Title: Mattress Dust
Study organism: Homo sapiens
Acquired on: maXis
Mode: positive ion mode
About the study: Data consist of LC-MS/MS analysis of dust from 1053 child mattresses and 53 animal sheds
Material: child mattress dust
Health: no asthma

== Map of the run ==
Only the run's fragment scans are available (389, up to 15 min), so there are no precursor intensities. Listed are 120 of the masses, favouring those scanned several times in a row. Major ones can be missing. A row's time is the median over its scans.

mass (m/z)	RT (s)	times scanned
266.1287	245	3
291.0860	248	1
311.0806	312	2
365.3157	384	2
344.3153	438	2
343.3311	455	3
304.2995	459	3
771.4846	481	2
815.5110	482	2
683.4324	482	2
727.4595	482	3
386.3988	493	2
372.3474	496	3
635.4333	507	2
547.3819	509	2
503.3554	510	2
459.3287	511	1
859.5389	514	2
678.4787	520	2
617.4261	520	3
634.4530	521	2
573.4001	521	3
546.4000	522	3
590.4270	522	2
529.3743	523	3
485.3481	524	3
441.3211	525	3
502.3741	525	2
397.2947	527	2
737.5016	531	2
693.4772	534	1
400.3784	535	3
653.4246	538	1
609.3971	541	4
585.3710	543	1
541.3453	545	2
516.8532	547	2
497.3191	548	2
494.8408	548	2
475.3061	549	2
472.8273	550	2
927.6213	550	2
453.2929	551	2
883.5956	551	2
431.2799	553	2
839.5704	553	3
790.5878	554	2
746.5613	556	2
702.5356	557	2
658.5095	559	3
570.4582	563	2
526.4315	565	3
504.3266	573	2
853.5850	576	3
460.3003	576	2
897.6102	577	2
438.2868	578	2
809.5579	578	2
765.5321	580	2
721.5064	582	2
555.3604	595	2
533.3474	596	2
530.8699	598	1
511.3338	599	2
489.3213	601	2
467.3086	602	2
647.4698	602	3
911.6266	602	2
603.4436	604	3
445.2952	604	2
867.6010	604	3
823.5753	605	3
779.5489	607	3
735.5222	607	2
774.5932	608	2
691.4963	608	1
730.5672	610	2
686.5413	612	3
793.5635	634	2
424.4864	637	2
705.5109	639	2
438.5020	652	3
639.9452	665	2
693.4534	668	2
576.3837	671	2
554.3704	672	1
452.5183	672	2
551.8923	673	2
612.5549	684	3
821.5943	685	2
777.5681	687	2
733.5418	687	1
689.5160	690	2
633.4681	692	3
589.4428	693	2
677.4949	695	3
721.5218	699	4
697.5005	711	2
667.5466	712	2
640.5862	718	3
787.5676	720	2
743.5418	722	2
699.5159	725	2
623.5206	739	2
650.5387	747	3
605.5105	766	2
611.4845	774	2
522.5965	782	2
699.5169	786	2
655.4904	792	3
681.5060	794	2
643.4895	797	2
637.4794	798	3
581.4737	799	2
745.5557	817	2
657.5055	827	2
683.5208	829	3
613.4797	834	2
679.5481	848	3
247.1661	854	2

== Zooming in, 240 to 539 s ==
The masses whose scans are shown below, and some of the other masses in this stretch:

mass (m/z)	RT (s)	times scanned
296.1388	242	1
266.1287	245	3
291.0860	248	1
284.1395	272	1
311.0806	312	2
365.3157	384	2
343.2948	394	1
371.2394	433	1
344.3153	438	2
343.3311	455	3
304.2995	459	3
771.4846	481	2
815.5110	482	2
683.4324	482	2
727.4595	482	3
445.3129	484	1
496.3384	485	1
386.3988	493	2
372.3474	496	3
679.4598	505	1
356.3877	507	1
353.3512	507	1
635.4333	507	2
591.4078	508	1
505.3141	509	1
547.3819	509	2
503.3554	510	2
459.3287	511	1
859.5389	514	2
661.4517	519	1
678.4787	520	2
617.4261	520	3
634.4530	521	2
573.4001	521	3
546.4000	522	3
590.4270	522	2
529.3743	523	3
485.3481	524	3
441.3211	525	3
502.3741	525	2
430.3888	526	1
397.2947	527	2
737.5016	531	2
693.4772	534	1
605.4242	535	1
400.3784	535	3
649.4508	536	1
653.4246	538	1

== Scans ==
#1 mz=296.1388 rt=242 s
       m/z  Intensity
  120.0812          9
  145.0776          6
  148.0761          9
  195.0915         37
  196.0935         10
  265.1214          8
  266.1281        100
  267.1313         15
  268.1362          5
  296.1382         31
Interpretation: Ion formula probably C17H18N3O2+. Estimated probability 0.86.
Fragment ions: 120.0812: C8H10N+; 145.0776: C9H9N2+; 148.0761: C9H10NO+; 195.0915: C13H11N2+; 266.1281: C16H16N3O+ loss of CH2O; 296.1382: C17H18N3O2+ precursor

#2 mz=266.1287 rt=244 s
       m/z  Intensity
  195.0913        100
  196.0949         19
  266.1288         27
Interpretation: C16H16N3O+; most likely C16H15N3O as [M+H]+. No structure assigned. Estimated probability 0.73.
Fragment ions: 195.0913: C13H11N2+ loss of C3H5NO; 266.1288: C16H16N3O+ precursor

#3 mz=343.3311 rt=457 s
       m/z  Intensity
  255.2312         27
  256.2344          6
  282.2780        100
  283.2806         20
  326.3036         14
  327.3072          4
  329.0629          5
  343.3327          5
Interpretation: C20H43N2O2+; most likely C20H42N2O2 as [M+H]+. No structure assigned. Estimated probability 0.99.
Fragment ions: 255.2312: C16H31O2+ loss of C4H12N2; 282.2780: C18H36NO+ loss of C2H7NO; 326.3036: C20H40NO2+ loss of NH3; 343.3327: C20H43N2O2+ precursor

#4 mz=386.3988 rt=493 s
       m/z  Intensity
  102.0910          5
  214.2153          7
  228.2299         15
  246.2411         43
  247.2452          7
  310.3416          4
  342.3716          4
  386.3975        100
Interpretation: Likely didecyl-bis(2-hydroxyethyl)azanium, CCCCCCCCCC[N+](CCO)(CCO)CCCCCCCCCC or a close isomer (C24H52NO2, [M]+). Estimated probability 0.73.
Fragment ions: 102.0910: C5H12NO+; 214.2153: C13H28NO+; 228.2299: C14H30NO+; 246.2411: C14H32NO2+; 342.3716: C22H48NO+ loss of C2H4O; 386.3975: C24H52NO2+ precursor

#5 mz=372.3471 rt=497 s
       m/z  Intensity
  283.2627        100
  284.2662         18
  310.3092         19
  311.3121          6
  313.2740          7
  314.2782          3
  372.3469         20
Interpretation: C22H46NO3+; most likely C22H45NO3 as [M+H]+. No structure assigned. Estimated probability 0.81.
Ranked candidates for C22H46NO3 [M]+: 2-hexadecanoyloxyethyl-(2-hydroxyethyl)-dimethylazanium, CCCCCCCCCCCCCCCC(=O)OCC[N+](C)(C)CCO, p=0.11; none of these, p=0.89
Fragment ions: 283.2627: C18H35O2+ loss of C4H11NO; 310.3092: C20H40NO+ loss of C2H6O2; 313.2740: C19H37O3+ loss of C3H9N; 372.3469: C22H46NO3+ precursor

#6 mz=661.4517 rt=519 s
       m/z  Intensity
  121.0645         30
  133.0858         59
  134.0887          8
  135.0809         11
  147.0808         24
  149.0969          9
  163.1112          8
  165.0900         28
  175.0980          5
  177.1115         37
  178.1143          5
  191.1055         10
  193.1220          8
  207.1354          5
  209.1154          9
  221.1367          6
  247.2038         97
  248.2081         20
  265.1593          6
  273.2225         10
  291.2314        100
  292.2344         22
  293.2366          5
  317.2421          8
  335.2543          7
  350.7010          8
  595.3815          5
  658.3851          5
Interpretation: Tentatively CCCCCCCCCc1ccc(OCCOCCOCCOCCOCCOCCOCCOCCOCCOCCO)cc1 or a related isomer (C35H64O11, [M+H]+). Estimated probability 0.51.
Ranked candidates for C35H64O11 [M+H]+: CCCCCCCCCc1ccc(OCCOCCOCCOCCOCCOCCOCCOCCOCCOCCO)cc1, p=0.41; CCCCCCCCCc1ccccc1OCCOCCOCCOCCOCCOCCOCCOCCOCCOCCO, p=0.04; none of these, p=0.55
Fragment ions: 121.0645: C8H9O+; 133.0858: C6H13O3+; 135.0809: C9H11O+; 147.0808: C10H11O+; 149.0969: C10H13O+; 163.1112: C11H15O+; 165.0900: C10H13O2+; 175.0980: C8H15O4+; 177.1115: C8H17O4+; 191.1055: C12H15O2+; 193.1220: C12H17O2+; 207.1354: C13H19O2+; 209.1154: C12H17O3+; 221.1367: C10H21O5+; 247.2038: C17H27O+; 265.1593: C19H21O+; 273.2225: C19H29O+; 291.2314: C19H31O2+; 335.2543: C21H35O3+; 595.3815: C33H55O9+

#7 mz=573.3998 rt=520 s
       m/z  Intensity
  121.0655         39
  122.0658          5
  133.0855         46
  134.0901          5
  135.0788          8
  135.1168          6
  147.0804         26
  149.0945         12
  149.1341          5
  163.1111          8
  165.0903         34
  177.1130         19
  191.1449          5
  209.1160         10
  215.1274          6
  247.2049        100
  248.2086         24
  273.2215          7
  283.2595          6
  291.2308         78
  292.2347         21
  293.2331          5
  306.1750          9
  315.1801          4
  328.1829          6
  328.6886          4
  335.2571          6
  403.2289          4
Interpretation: Tentatively CCCCCCCCCc1ccc(OCCOCCOCCOCCOCCOCCOCCOCCO)cc1 (C31H56O9, [M+H]+). Estimated probability 0.51. Likely class: Phenol ethers.
Ranked candidates for C31H56O9 [M+H]+: CCCCCCCCCc1ccc(OCCOCCOCCOCCOCCOCCOCCOCCO)cc1, p=0.51; CCCCCCC(C)(C)c1ccc(OCCOCCOCCOCCOCCOCCOCCOCCO)cc1, p=0.03; CCC(C)CCC(CC)c1ccc(OCCOCCOCCOCCOCCOCCOCCOCCO)cc1, p=0.03; none of these, p=0.43
Fragment ions: 121.0655: C8H9O+; 135.0788: C9H11O+; 135.1168: C10H15+; 147.0804: C10H11O+; 149.0945: C10H13O+; 149.1341: C11H17+; 163.1111: C11H15O+; 165.0903: C10H13O2+; 191.1449: C13H19O+; 209.1160: C12H17O3+; 215.1274: C11H19O4+; 247.2049: C17H27O+; 273.2215: C19H29O+; 291.2308: C19H31O2+; 315.1801: C16H27O6+; 335.2571: C21H35O3+; 403.2289: C20H35O8+

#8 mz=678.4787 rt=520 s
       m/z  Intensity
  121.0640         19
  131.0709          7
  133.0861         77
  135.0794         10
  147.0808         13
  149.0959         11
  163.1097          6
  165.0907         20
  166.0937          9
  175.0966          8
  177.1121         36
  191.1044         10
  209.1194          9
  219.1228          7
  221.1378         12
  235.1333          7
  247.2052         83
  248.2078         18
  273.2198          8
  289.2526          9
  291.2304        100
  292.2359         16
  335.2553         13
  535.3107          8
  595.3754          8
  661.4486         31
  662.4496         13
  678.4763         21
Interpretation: Appears at about the same time as scan 6, and together they fit one molecule, C35H64O11, as [M+H]+ there and [M+NH4]+ here. Tentatively CCCCCCCCCc1ccc(OCCOCCOCCOCCOCCOCCOCCOCCOCCOCCO)cc1 or a related isomer (C35H64O11, [M+NH4]+). Estimated probability 0.50.
Ranked candidates for C35H64O11 [M+NH4]+: CCCCCCCCCc1ccc(OCCOCCOCCOCCOCCOCCOCCOCCOCCOCCO)cc1, p=0.27; CCCCCCC(C)(C)c1ccc(OCCOCCOCCOCCOCCOCCOCCOCCOCCOCCO)cc1, p=0.16; CC(C)CC(C)CC(C)c1ccc(OCCOCCOCCOCCOCCOCCOCCOCCOCCOCCO)cc1, p=0.04; none of these, p=0.53
Fragment ions: 121.0640: C8H9O+; 131.0709: C6H11O3+; 133.0861: C6H13O3+; 135.0794: C9H11O+; 147.0808: C10H11O+; 149.0959: C10H13O+; 165.0907: C10H13O2+; 175.0966: C8H15O4+; 177.1121: C8H17O4+; 191.1044: C12H15O2+; 219.1228: C10H19O5+; 221.1378: C10H21O5+; 235.1333: C14H19O3+; 247.2052: C17H27O+; 273.2198: C19H29O+; 289.2526: C20H33O+; 291.2304: C19H31O2+; 335.2553: C21H35O3+; 535.3107: C26H47O11+; 661.4486: C35H65O11+ loss of NH3; 678.4763: C35H68NO11+ precursor

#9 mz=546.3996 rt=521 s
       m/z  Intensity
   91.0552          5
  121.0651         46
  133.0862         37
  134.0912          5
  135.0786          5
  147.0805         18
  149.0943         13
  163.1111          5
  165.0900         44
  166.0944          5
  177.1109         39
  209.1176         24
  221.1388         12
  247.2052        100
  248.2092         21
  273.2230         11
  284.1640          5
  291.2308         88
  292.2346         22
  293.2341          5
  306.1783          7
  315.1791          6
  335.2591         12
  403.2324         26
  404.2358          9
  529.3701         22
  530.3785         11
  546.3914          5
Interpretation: Tentatively CCCCCCCCCc1ccc(OCCOCCOCCOCCOCCOCCOCCO)cc1 or a related isomer (C29H52O8, [M+NH4]+). Estimated probability 0.51.
Ranked candidates for C29H52O8 [M+NH4]+: CCCCCCCCCc1ccc(OCCOCCOCCOCCOCCOCCOCCO)cc1, p=0.21; CCCCCCC(C)(C)c1ccc(OCCOCCOCCOCCOCCOCCOCCO)cc1, p=0.17; none of these, p=0.62
Fragment ions: 91.0552: C7H7+; 121.0651: C8H9O+; 135.0786: C9H11O+; 147.0805: C10H11O+; 149.0943: C10H13O+; 163.1111: C11H15O+; 165.0900: C10H13O2+; 209.1176: C12H17O3+; 247.2052: C17H27O+; 273.2230: C19H29O+; 284.1640: C18H22NO2+; 291.2308: C19H31O2+; 315.1791: C16H27O6+; 403.2324: C20H35O8+; 529.3701: C29H53O8+ loss of NH3

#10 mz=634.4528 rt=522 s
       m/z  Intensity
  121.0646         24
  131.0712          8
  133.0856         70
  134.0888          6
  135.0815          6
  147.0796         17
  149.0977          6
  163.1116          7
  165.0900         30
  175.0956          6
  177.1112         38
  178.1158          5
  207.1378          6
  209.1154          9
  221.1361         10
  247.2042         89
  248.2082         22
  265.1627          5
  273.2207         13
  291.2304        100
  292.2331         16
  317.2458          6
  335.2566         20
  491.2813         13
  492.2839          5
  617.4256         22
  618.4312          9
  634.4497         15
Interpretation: Tentatively Nonoxynol-9, CCCCCCCCCc1ccc(OCCOCCOCCOCCOCCOCCOCCOCCOCCO)cc1 (C33H60O10, [M+NH4]+). Estimated probability 0.53. Likely class: Phenol ethers.
Ranked candidates for C33H60O10 [M+NH4]+: Nonoxynol-9, CCCCCCCCCc1ccc(OCCOCCOCCOCCOCCOCCOCCOCCOCCO)cc1, p=0.53; CCC(C)CCC(CC)c1ccc(OCCOCCOCCOCCOCCOCCOCCOCCOCCO)cc1, p=0.07; CCC(C)CC(C)(CC)c1ccc(OCCOCCOCCOCCOCCOCCOCCOCCOCCO)cc1, p=0.06; CCCCCCC(C)(C)c1ccc(OCCOCCOCCOCCOCCOCCOCCOCCOCCO)cc1, p=0.05; none of these, p=0.29
Fragment ions: 121.0646: C8H9O+; 131.0712: C6H11O3+; 133.0856: C6H13O3+; 135.0815: C9H11O+; 147.0796: C10H11O+; 149.0977: C10H13O+; 163.1116: C11H15O+; 165.0900: C10H13O2+; 175.0956: C8H15O4+; 177.1112: C8H17O4+; 207.1378: C13H19O2+; 209.1154: C12H17O3+; 221.1361: C10H21O5+; 247.2042: C17H27O+; 265.1627: C12H25O6+; 273.2207: C19H29O+; 291.2304: C19H31O2+; 317.2458: C21H33O2+; 335.2566: C21H35O3+; 491.2813: C24H43O10+; 617.4256: C33H61O10+ loss of NH3; 634.4497: C33H64NO10+ precursor

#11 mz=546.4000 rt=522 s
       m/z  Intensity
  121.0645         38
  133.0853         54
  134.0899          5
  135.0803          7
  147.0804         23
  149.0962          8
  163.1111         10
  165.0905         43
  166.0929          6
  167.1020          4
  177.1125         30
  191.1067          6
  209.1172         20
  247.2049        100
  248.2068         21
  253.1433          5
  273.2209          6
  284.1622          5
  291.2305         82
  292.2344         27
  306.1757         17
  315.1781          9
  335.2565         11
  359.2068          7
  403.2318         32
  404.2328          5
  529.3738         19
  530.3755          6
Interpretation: Tentatively CCCCCCCCCc1ccc(OCCOCCOCCOCCOCCOCCOCCO)cc1 or a related isomer (C29H52O8, [M+NH4]+). Estimated probability 0.51.
Ranked candidates for C29H52O8 [M+NH4]+: CCCCCCCCCc1ccc(OCCOCCOCCOCCOCCOCCOCCO)cc1, p=0.21; CCCCCCC(C)(C)c1ccc(OCCOCCOCCOCCOCCOCCOCCO)cc1, p=0.17; none of these, p=0.62
Fragment ions: 121.0645: C8H9O+; 135.0803: C9H11O+; 147.0804: C10H11O+; 149.0962: C10H13O+; 163.1111: C11H15O+; 165.0905: C10H13O2+; 191.1067: C12H15O2+; 209.1172: C12H17O3+; 247.2049: C17H27O+; 253.1433: C14H21O4+; 273.2209: C19H29O+; 284.1622: C18H22NO2+; 291.2305: C19H31O2+; 315.1781: C16H27O6+; 359.2068: C18H31O7+; 403.2318: C20H35O8+; 529.3738: C29H53O8+ loss of NH3

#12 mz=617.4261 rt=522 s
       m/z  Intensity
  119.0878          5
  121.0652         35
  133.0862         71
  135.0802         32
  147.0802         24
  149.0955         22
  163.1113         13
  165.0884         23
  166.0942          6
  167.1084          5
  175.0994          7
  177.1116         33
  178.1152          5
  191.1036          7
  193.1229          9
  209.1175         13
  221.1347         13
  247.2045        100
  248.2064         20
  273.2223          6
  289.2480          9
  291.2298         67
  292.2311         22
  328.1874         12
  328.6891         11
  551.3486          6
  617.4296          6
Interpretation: Elutes with scan 10, and together they fit one molecule, C33H60O10, as [M+NH4]+ there and [M+H]+ here. Formula C33H60O10, ion [M+H]+. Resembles Nonoxynol-9 (CCCCCCCCCc1ccc(OCCOCCOCCOCCOCCOCCOCCOCCOCCO)cc1) but not peak for peak; possibly an isomer.
Fragment ions: 121.0652: C8H9O+; 133.0862: C6H13O3+; 135.0802: C9H11O+; 147.0802: C10H11O+; 177.1116: C8H17O4+; 193.1229: C12H17O2+; 247.2045: C17H27O+; 291.2298: C19H31O2+; 617.4296: C33H61O10+ precursor

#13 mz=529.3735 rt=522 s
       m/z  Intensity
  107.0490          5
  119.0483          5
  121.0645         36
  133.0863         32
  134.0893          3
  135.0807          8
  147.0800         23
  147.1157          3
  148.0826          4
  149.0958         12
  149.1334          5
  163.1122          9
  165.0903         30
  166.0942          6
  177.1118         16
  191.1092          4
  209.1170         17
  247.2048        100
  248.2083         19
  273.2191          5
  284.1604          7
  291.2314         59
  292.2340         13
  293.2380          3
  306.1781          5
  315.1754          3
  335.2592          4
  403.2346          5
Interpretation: Appears at about the same time as scan 9, and together they fit one molecule, C29H52O8, as [M+NH4]+ there and [M+H]+ here. Tentatively CCCCCCCCCc1ccc(OCCOCCOCCOCCOCCOCCOCCO)cc1 or a related isomer (C29H52O8, [M+H]+). Estimated probability 0.50.
Ranked candidates for C29H52O8 [M+H]+: CCCCCCCCCc1ccc(OCCOCCOCCOCCOCCOCCOCCO)cc1, p=0.38; CCCCCCC(C)(C)c1ccc(OCCOCCOCCOCCOCCOCCOCCO)cc1, p=0.07; CCCCCCCCCc1ccccc1OCCOCCOCCOCCOCCOCCOCCO, p=0.05; none of these, p=0.50
Fragment ions: 107.0490: C7H7O+; 119.0483: C8H7O+; 121.0645: C8H9O+; 135.0807: C9H11O+; 147.0800: C10H11O+; 149.0958: C10H13O+; 149.1334: C11H17+; 163.1122: C11H15O+; 165.0903: C10H13O2+; 209.1170: C12H17O3+; 247.2048: C17H27O+; 273.2191: C19H29O+; 291.2314: C19H31O2+; 335.2592: C21H35O3+; 403.2346: C20H35O8+

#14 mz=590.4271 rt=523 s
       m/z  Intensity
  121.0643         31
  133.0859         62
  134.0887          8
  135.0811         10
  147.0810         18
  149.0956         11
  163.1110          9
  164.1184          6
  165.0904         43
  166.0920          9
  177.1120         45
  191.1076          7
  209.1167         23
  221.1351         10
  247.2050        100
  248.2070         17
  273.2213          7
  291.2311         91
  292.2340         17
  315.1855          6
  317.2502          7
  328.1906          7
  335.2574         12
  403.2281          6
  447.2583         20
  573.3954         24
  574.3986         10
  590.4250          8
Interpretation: Comes out with scan 7, and together they fit one molecule, C31H56O9, as [M+H]+ there and [M+NH4]+ here. Tentatively CCCCCCCCCc1ccc(OCCOCCOCCOCCOCCOCCOCCOCCO)cc1 or a related isomer (C31H56O9, [M+NH4]+). Estimated probability 0.52. Likely class: Benzene and substituted derivatives.
Ranked candidates for C31H56O9 [M+NH4]+: CCCCCCC(C)(C)c1ccc(OCCOCCOCCOCCOCCOCCOCCOCCO)cc1, p=0.19; CCCCCCCCCc1ccc(OCCOCCOCCOCCOCCOCCOCCOCCO)cc1, p=0.19; none of these, p=0.62
Fragment ions: 121.0643: C8H9O+; 135.0811: C9H11O+; 147.0810: C10H11O+; 149.0956: C10H13O+; 163.1110: C11H15O+; 165.0904: C10H13O2+; 191.1076: C12H15O2+; 209.1167: C12H17O3+; 247.2050: C17H27O+; 273.2213: C19H29O+; 291.2311: C19H31O2+; 317.2502: C21H33O2+; 403.2281: C20H35O8+; 447.2583: C22H39O9+; 573.3954: C31H57O9+ loss of NH3; 590.4250: C31H60NO9+ precursor

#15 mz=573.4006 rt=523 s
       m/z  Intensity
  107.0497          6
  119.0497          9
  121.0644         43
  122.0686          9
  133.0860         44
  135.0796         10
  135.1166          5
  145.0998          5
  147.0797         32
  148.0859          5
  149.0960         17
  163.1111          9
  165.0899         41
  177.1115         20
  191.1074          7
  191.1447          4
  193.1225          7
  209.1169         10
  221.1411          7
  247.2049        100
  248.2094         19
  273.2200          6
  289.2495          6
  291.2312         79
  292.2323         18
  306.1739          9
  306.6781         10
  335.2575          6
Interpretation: Tentatively CCCCCCCCCc1ccc(OCCOCCOCCOCCOCCOCCOCCOCCO)cc1 (C31H56O9, [M+H]+). Estimated probability 0.52.
Ranked candidates for C31H56O9 [M+H]+: CCCCCCCCCc1ccc(OCCOCCOCCOCCOCCOCCOCCOCCO)cc1, p=0.52; CCCCCCC(C)(C)c1ccc(OCCOCCOCCOCCOCCOCCOCCOCCO)cc1, p=0.03; CCC(C)CCC(CC)c1ccc(OCCOCCOCCOCCOCCOCCOCCOCCO)cc1, p=0.03; none of these, p=0.42
Fragment ions: 107.0497: C7H7O+; 119.0497: C8H7O+; 121.0644: C8H9O+; 135.0796: C9H11O+; 135.1166: C10H15+; 145.0998: C11H13+; 147.0797: C10H11O+; 149.0960: C10H13O+; 163.1111: C11H15O+; 165.0899: C10H13O2+; 191.1074: C12H15O2+; 191.1447: C13H19O+; 193.1225: C12H17O2+; 209.1169: C12H17O3+; 247.2049: C17H27O+; 273.2200: C19H29O+; 289.2495: C20H33O+; 291.2312: C19H31O2+; 335.2575: C21H35O3+

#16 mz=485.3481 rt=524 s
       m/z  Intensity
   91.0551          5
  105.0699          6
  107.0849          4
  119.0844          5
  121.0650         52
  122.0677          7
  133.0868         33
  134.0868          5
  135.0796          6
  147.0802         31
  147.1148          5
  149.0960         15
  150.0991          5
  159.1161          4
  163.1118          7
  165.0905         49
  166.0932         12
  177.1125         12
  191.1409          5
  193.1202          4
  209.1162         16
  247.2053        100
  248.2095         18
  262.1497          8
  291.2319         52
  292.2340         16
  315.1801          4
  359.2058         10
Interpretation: Tentatively CCCCCCCCCc1ccc(OCCOCCOCCOCCOCCOCCO)cc1 or a related isomer (C27H48O7, [M+H]+). Estimated probability 0.52. Likely class: Phenol ethers. A better scan would help confirm this.
Ranked candidates for C27H48O7 [M+H]+: CCCCCCCCCc1ccc(OCCOCCOCCOCCOCCOCCO)cc1, p=0.39; CCCCCCC(C)(C)c1ccc(OCCOCCOCCOCCOCCOCCO)cc1, p=0.10; CCCCCCCCCc1ccccc1OCCOCCOCCOCCOCCOCCO, p=0.08; CCC(C)CCC(CC)c1ccc(OCCOCCOCCOCCOCCOCCO)cc1, p=0.04; none of these, p=0.39
Fragment ions: 91.0551: C7H7+; 105.0699: C8H9+; 107.0849: C8H11+; 119.0844: C9H11+; 121.0650: C8H9O+; 135.0796: C9H11O+; 147.0802: C10H11O+; 149.0960: C10H13O+; 159.1161: C12H15+; 163.1118: C11H15O+; 165.0905: C10H13O2+; 191.1409: C13H19O+; 193.1202: C12H17O2+; 209.1162: C12H17O3+; 247.2053: C17H27O+; 291.2319: C19H31O2+; 315.1801: C16H27O6+; 359.2058: C18H31O7+

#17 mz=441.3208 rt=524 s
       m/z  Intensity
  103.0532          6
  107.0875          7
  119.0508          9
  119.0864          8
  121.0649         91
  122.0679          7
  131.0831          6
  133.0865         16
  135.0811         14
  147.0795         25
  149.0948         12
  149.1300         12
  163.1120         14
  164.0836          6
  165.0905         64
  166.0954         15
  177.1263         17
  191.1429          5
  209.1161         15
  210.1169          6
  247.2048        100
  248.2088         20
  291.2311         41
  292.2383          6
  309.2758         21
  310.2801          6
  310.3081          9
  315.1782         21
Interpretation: Tentatively CCCCCCCCCc1ccc(OCCOCCOCCOCCOCCO)cc1 or a related isomer (C25H44O6, [M+H]+). Estimated probability 0.52. Likely class: Phenol ethers.
Ranked candidates for C25H44O6 [M+H]+: CCCCCCCCCc1ccc(OCCOCCOCCOCCOCCO)cc1, p=0.21; CCCCCCC(C)(C)c1ccc(OCCOCCOCCOCCOCCO)cc1, p=0.09; CCC(C)CCC(CC)c1ccc(OCCOCCOCCOCCOCCO)cc1, p=0.04; none of these, p=0.66
Fragment ions: 103.0532: C8H7+; 119.0508: C8H7O+; 119.0864: C9H11+; 121.0649: C8H9O+; 135.0811: C9H11O+; 147.0795: C10H11O+; 149.0948: C10H13O+; 163.1120: C11H15O+; 165.0905: C10H13O2+; 177.1263: C12H17O+; 191.1429: C13H19O+; 209.1161: C12H17O3+; 247.2048: C17H27O+; 291.2311: C19H31O2+; 309.2758: C20H37O2+; 315.1782: C16H27O6+

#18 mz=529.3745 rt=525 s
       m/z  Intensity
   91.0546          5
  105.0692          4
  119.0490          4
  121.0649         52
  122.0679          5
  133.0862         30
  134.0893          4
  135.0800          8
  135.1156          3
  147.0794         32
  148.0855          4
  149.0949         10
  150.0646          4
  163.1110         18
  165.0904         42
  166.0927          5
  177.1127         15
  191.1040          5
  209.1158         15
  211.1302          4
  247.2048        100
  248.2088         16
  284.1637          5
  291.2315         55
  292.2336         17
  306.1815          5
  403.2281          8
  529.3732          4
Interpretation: Comes out with scan 9, and the two masses fit one molecule, C29H52O8, as [M+NH4]+ there and [M+H]+ here. Tentatively CCCCCCCCCc1ccc(OCCOCCOCCOCCOCCOCCOCCO)cc1 or a related isomer (C29H52O8, [M+H]+). Estimated probability 0.50.
Ranked candidates for C29H52O8 [M+H]+: CCCCCCCCCc1ccc(OCCOCCOCCOCCOCCOCCOCCO)cc1, p=0.38; CCCCCCC(C)(C)c1ccc(OCCOCCOCCOCCOCCOCCOCCO)cc1, p=0.07; CCCCCCCCCc1ccccc1OCCOCCOCCOCCOCCOCCOCCO, p=0.05; none of these, p=0.50
Fragment ions: 91.0546: C7H7+; 105.0692: C8H9+; 121.0649: C8H9O+; 135.0800: C9H11O+; 147.0794: C10H11O+; 149.0949: C10H13O+; 163.1110: C11H15O+; 165.0904: C10H13O2+; 209.1158: C12H17O3+; 247.2048: C17H27O+; 291.2315: C19H31O2+; 403.2281: C20H35O8+; 529.3732: C29H53O8+ precursor

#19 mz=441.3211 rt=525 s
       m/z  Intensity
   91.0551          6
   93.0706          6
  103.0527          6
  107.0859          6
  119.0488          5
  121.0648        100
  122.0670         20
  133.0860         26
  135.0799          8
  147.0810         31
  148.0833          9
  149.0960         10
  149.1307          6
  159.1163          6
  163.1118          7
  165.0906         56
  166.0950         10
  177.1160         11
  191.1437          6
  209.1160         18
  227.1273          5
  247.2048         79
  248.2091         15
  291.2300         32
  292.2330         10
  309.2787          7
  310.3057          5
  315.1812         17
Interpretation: Tentatively CCCCCCCCCc1ccc(OCCOCCOCCOCCOCCO)cc1 or a related isomer (C25H44O6, [M+H]+). Estimated probability 0.52. Likely class: Phenol ethers.
Ranked candidates for C25H44O6 [M+H]+: CCCCCCCCCc1ccc(OCCOCCOCCOCCOCCO)cc1, p=0.21; CCCCCCC(C)(C)c1ccc(OCCOCCOCCOCCOCCO)cc1, p=0.09; CCC(C)CCC(CC)c1ccc(OCCOCCOCCOCCOCCO)cc1, p=0.04; none of these, p=0.66
Fragment ions: 91.0551: C7H7+; 93.0706: C7H9+; 103.0527: C8H7+; 107.0859: C8H11+; 119.0488: C8H7O+; 121.0648: C8H9O+; 135.0799: C9H11O+; 147.0810: C10H11O+; 149.0960: C10H13O+; 149.1307: C11H17+; 159.1163: C12H15+; 163.1118: C11H15O+; 165.0906: C10H13O2+; 191.1437: C13H19O+; 209.1160: C12H17O3+; 227.1273: C12H19O4+; 247.2048: C17H27O+; 291.2300: C19H31O2+; 309.2787: C20H37O2+; 315.1812: C16H27O6+

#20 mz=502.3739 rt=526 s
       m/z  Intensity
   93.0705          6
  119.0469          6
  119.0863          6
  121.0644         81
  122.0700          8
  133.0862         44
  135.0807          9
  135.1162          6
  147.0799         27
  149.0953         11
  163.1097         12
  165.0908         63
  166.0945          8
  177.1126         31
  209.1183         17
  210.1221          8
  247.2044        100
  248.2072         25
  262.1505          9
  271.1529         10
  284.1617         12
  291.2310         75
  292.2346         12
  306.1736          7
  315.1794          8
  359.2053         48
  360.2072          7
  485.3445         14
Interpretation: Comes out with scan 16, and the two masses fit one molecule, C27H48O7, as [M+H]+ there and [M+NH4]+ here. Tentatively CCCCCCCCCc1ccc(OCCOCCOCCOCCOCCOCCO)cc1 or a related isomer (C27H48O7, [M+NH4]+). Estimated probability 0.51. Likely class: Benzene and substituted derivatives.
Ranked candidates for C27H48O7 [M+NH4]+: CCCCCCCCCc1ccc(OCCOCCOCCOCCOCCOCCO)cc1, p=0.37; CCCCCCC(C)(C)c1ccc(OCCOCCOCCOCCOCCOCCO)cc1, p=0.29; CCC(C)CCC(CC)c1ccc(OCCOCCOCCOCCOCCOCCO)cc1, p=0.04; none of these, p=0.30
Fragment ions: 93.0705: C7H9+; 119.0863: C9H11+; 121.0644: C8H9O+; 135.0807: C9H11O+; 135.1162: C10H15+; 147.0799: C10H11O+; 149.0953: C10H13O+; 163.1097: C11H15O+; 165.0908: C10H13O2+; 209.1183: C12H17O3+; 247.2044: C17H27O+; 271.1529: C14H23O5+; 315.1794: C16H27O6+; 359.2053: C18H31O7+; 485.3445: C27H49O7+ loss of NH3

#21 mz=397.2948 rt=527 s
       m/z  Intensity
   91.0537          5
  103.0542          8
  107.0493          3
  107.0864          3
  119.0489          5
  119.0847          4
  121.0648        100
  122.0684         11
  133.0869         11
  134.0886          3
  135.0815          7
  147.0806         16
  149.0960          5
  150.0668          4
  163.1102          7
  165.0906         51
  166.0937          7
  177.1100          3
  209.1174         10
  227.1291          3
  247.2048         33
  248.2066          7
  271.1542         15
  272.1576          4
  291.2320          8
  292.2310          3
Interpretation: Tentative formulas, best first: C23H41O5+, score 0.59. The first would be C23H40O5 as [M+H]+. Assuming C23H41O5+: fragments: 291.2320 C19H31O2+, 271.1542 C14H23O5+, 247.2048 C17H27O+, 209.1174 C12H17O3+, 165.0906 C10H13O2+, 163.1102 C11H15O+, 149.0960 C10H13O+, 147.0806 C10H11O+, 135.0815 C9H11O+, 121.0648 C8H9O+, 119.0847 C9H11+, 119.0489 C8H7O+, 103.0542 C8H7+, 91.0537 C7H7+.

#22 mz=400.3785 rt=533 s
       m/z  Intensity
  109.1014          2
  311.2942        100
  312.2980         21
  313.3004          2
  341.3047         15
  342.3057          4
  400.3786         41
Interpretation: C24H50NO3+; most likely C24H50NO3 as [M]+. No structure assigned. Estimated probability 0.81.
Fragment ions: 311.2942: C20H39O2+ loss of C4H11NO; 341.3047: C21H41O3+ loss of C3H9N; 400.3786: C24H50NO3+ precursor

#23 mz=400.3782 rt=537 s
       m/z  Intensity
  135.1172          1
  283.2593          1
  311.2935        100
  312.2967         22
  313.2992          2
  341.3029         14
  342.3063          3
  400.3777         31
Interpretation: Ion formula probably C24H50NO3+. Estimated probability 0.86.
Ranked candidates for C24H50NO3 [M]+: 2-hydroxyethyl-dimethyl-(2-octadecanoyloxyethyl)azanium, CCCCCCCCCCCCCCCCCC(=O)OCC[N+](C)(C)CCO, p=0.45; none of these, p=0.55
Fragment ions: 311.2935: C20H39O2+ loss of C4H11NO; 341.3029: C21H41O3+ loss of C3H9N; 400.3777: C24H50NO3+ precursor

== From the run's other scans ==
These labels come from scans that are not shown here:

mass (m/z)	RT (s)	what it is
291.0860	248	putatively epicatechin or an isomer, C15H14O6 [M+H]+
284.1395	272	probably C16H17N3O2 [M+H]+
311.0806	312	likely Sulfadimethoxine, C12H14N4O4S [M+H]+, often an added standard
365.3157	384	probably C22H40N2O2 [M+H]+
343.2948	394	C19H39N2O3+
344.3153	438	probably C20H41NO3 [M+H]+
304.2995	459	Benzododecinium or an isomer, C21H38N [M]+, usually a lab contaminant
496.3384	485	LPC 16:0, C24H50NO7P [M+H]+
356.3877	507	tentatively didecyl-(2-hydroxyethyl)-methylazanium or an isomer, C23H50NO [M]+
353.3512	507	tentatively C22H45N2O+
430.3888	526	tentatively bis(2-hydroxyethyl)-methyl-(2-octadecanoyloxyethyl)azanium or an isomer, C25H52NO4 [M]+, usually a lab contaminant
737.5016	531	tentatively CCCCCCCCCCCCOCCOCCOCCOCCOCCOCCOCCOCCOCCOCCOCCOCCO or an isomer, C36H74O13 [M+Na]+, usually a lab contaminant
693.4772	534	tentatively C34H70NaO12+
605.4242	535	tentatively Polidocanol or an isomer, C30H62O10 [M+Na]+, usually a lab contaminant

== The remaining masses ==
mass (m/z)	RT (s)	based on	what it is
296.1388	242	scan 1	tentatively C17H18N3O2+
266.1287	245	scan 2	probably C16H15N3O [M+H]+
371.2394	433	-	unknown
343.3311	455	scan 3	probably C20H42N2O2 [M+H]+
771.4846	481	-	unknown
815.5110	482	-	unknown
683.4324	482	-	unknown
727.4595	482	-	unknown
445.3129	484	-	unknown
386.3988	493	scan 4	likely didecyl-bis(2-hydroxyethyl)azanium or an isomer, C24H52NO2 [M]+, usually a lab contaminant
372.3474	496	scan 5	probably C22H45NO3 [M+H]+
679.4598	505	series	probably a PEG-type polymer or detergent, one of a series 44.026 Da apart in neutral mass
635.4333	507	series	probably a PEG-type polymer or detergent, one of a series 44.026 Da apart in neutral mass
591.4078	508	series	probably a PEG-type polymer or detergent, one of a series 44.026 Da apart in neutral mass
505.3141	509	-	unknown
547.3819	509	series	probably a PEG-type polymer or detergent, one of a series 44.026 Da apart in neutral mass
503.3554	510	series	probably a PEG-type polymer or detergent, one of a series 44.026 Da apart in neutral mass
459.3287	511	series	probably a PEG-type polymer or detergent, one of a series 44.026 Da apart in neutral mass
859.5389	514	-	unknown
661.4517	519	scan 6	tentatively CCCCCCCCCc1ccc(OCCOCCOCCOCCOCCOCCOCCOCCOCCOCCO)cc1 or an isomer, C35H64O11 [M+H]+, usually a lab contaminant
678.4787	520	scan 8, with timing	probably [M+NH4]+ of the molecule that gives 661.4517 (C35H64O11), usually a lab contaminant
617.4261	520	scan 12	tentatively Nonoxynol-9 or an isomer, C33H60O10 [M+H]+, usually a lab contaminant
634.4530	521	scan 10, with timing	probably [M+NH4]+ of the molecule that gives 617.4261 (tentatively Nonoxynol-9 or an isomer), usually a lab contaminant
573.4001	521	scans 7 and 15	tentatively CCCCCCCCCc1ccc(OCCOCCOCCOCCOCCOCCOCCOCCO)cc1, C31H56O9 [M+H]+, usually a lab contaminant
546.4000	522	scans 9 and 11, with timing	probably [M+NH4]+ of the molecule that gives 529.3743 (tentatively CCCCCCCCCc1ccc(OCCOCCOCCOCCOCCOCCOCCO)cc1 or an isomer), usually a lab contaminant
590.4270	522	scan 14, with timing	probably [M+NH4]+ of the molecule that gives 573.4001 (tentatively CCCCCCCCCc1ccc(OCCOCCOCCOCCOCCOCCOCCOCCO)cc1), usually a lab contaminant
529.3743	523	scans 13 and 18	tentatively CCCCCCCCCc1ccc(OCCOCCOCCOCCOCCOCCOCCO)cc1 or an isomer, C29H52O8 [M+H]+, usually a lab contaminant
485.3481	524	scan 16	tentatively CCCCCCCCCc1ccc(OCCOCCOCCOCCOCCOCCO)cc1 or an isomer, C27H48O7 [M+H]+, usually a lab contaminant
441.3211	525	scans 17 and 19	tentatively CCCCCCCCCc1ccc(OCCOCCOCCOCCOCCO)cc1 or an isomer, C25H44O6 [M+H]+, usually a lab contaminant
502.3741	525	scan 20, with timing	probably [M+NH4]+ of the molecule that gives 485.3481 (tentatively CCCCCCCCCc1ccc(OCCOCCOCCOCCOCCOCCO)cc1 or an isomer), usually a lab contaminant
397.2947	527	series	probably a PEG-type polymer or detergent, one of a series 44.026 Da apart in neutral mass
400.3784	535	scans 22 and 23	probably C24H50NO3 [M]+
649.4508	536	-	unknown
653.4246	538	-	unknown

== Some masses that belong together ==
- At 519 s, 2 masses probably come from one molecule, tentatively CCCCCCCCCc1ccc(OCCOCCOCCOCCOCCOCCOCCOCCOCCOCCO)cc1 or an isomer (C35H64O11), usually a lab contaminant: 661.4517 [M+H]+ and 678.4787 [M+NH4]+.
- At 520 s, 2 masses probably come from one molecule, tentatively Nonoxynol-9 or an isomer (C33H60O10), usually a lab contaminant: 617.4261 [M+H]+ and 634.4530 [M+NH4]+.
- At 521 s, 2 masses probably come from one molecule, tentatively CCCCCCCCCc1ccc(OCCOCCOCCOCCOCCOCCOCCOCCO)cc1 (C31H56O9), usually a lab contaminant: 573.4001 [M+H]+ and 590.4270 [M+NH4]+.
- At 523 s, 2 masses probably come from one molecule, tentatively CCCCCCCCCc1ccc(OCCOCCOCCOCCOCCOCCOCCO)cc1 or an isomer (C29H52O8), usually a lab contaminant: 529.3743 [M+H]+ and 546.4000 [M+NH4]+.
- At 524 s, 2 masses probably come from one molecule, tentatively CCCCCCCCCc1ccc(OCCOCCOCCOCCOCCOCCO)cc1 or an isomer (C27H48O7), usually a lab contaminant: 485.3481 [M+H]+ and 502.3741 [M+NH4]+.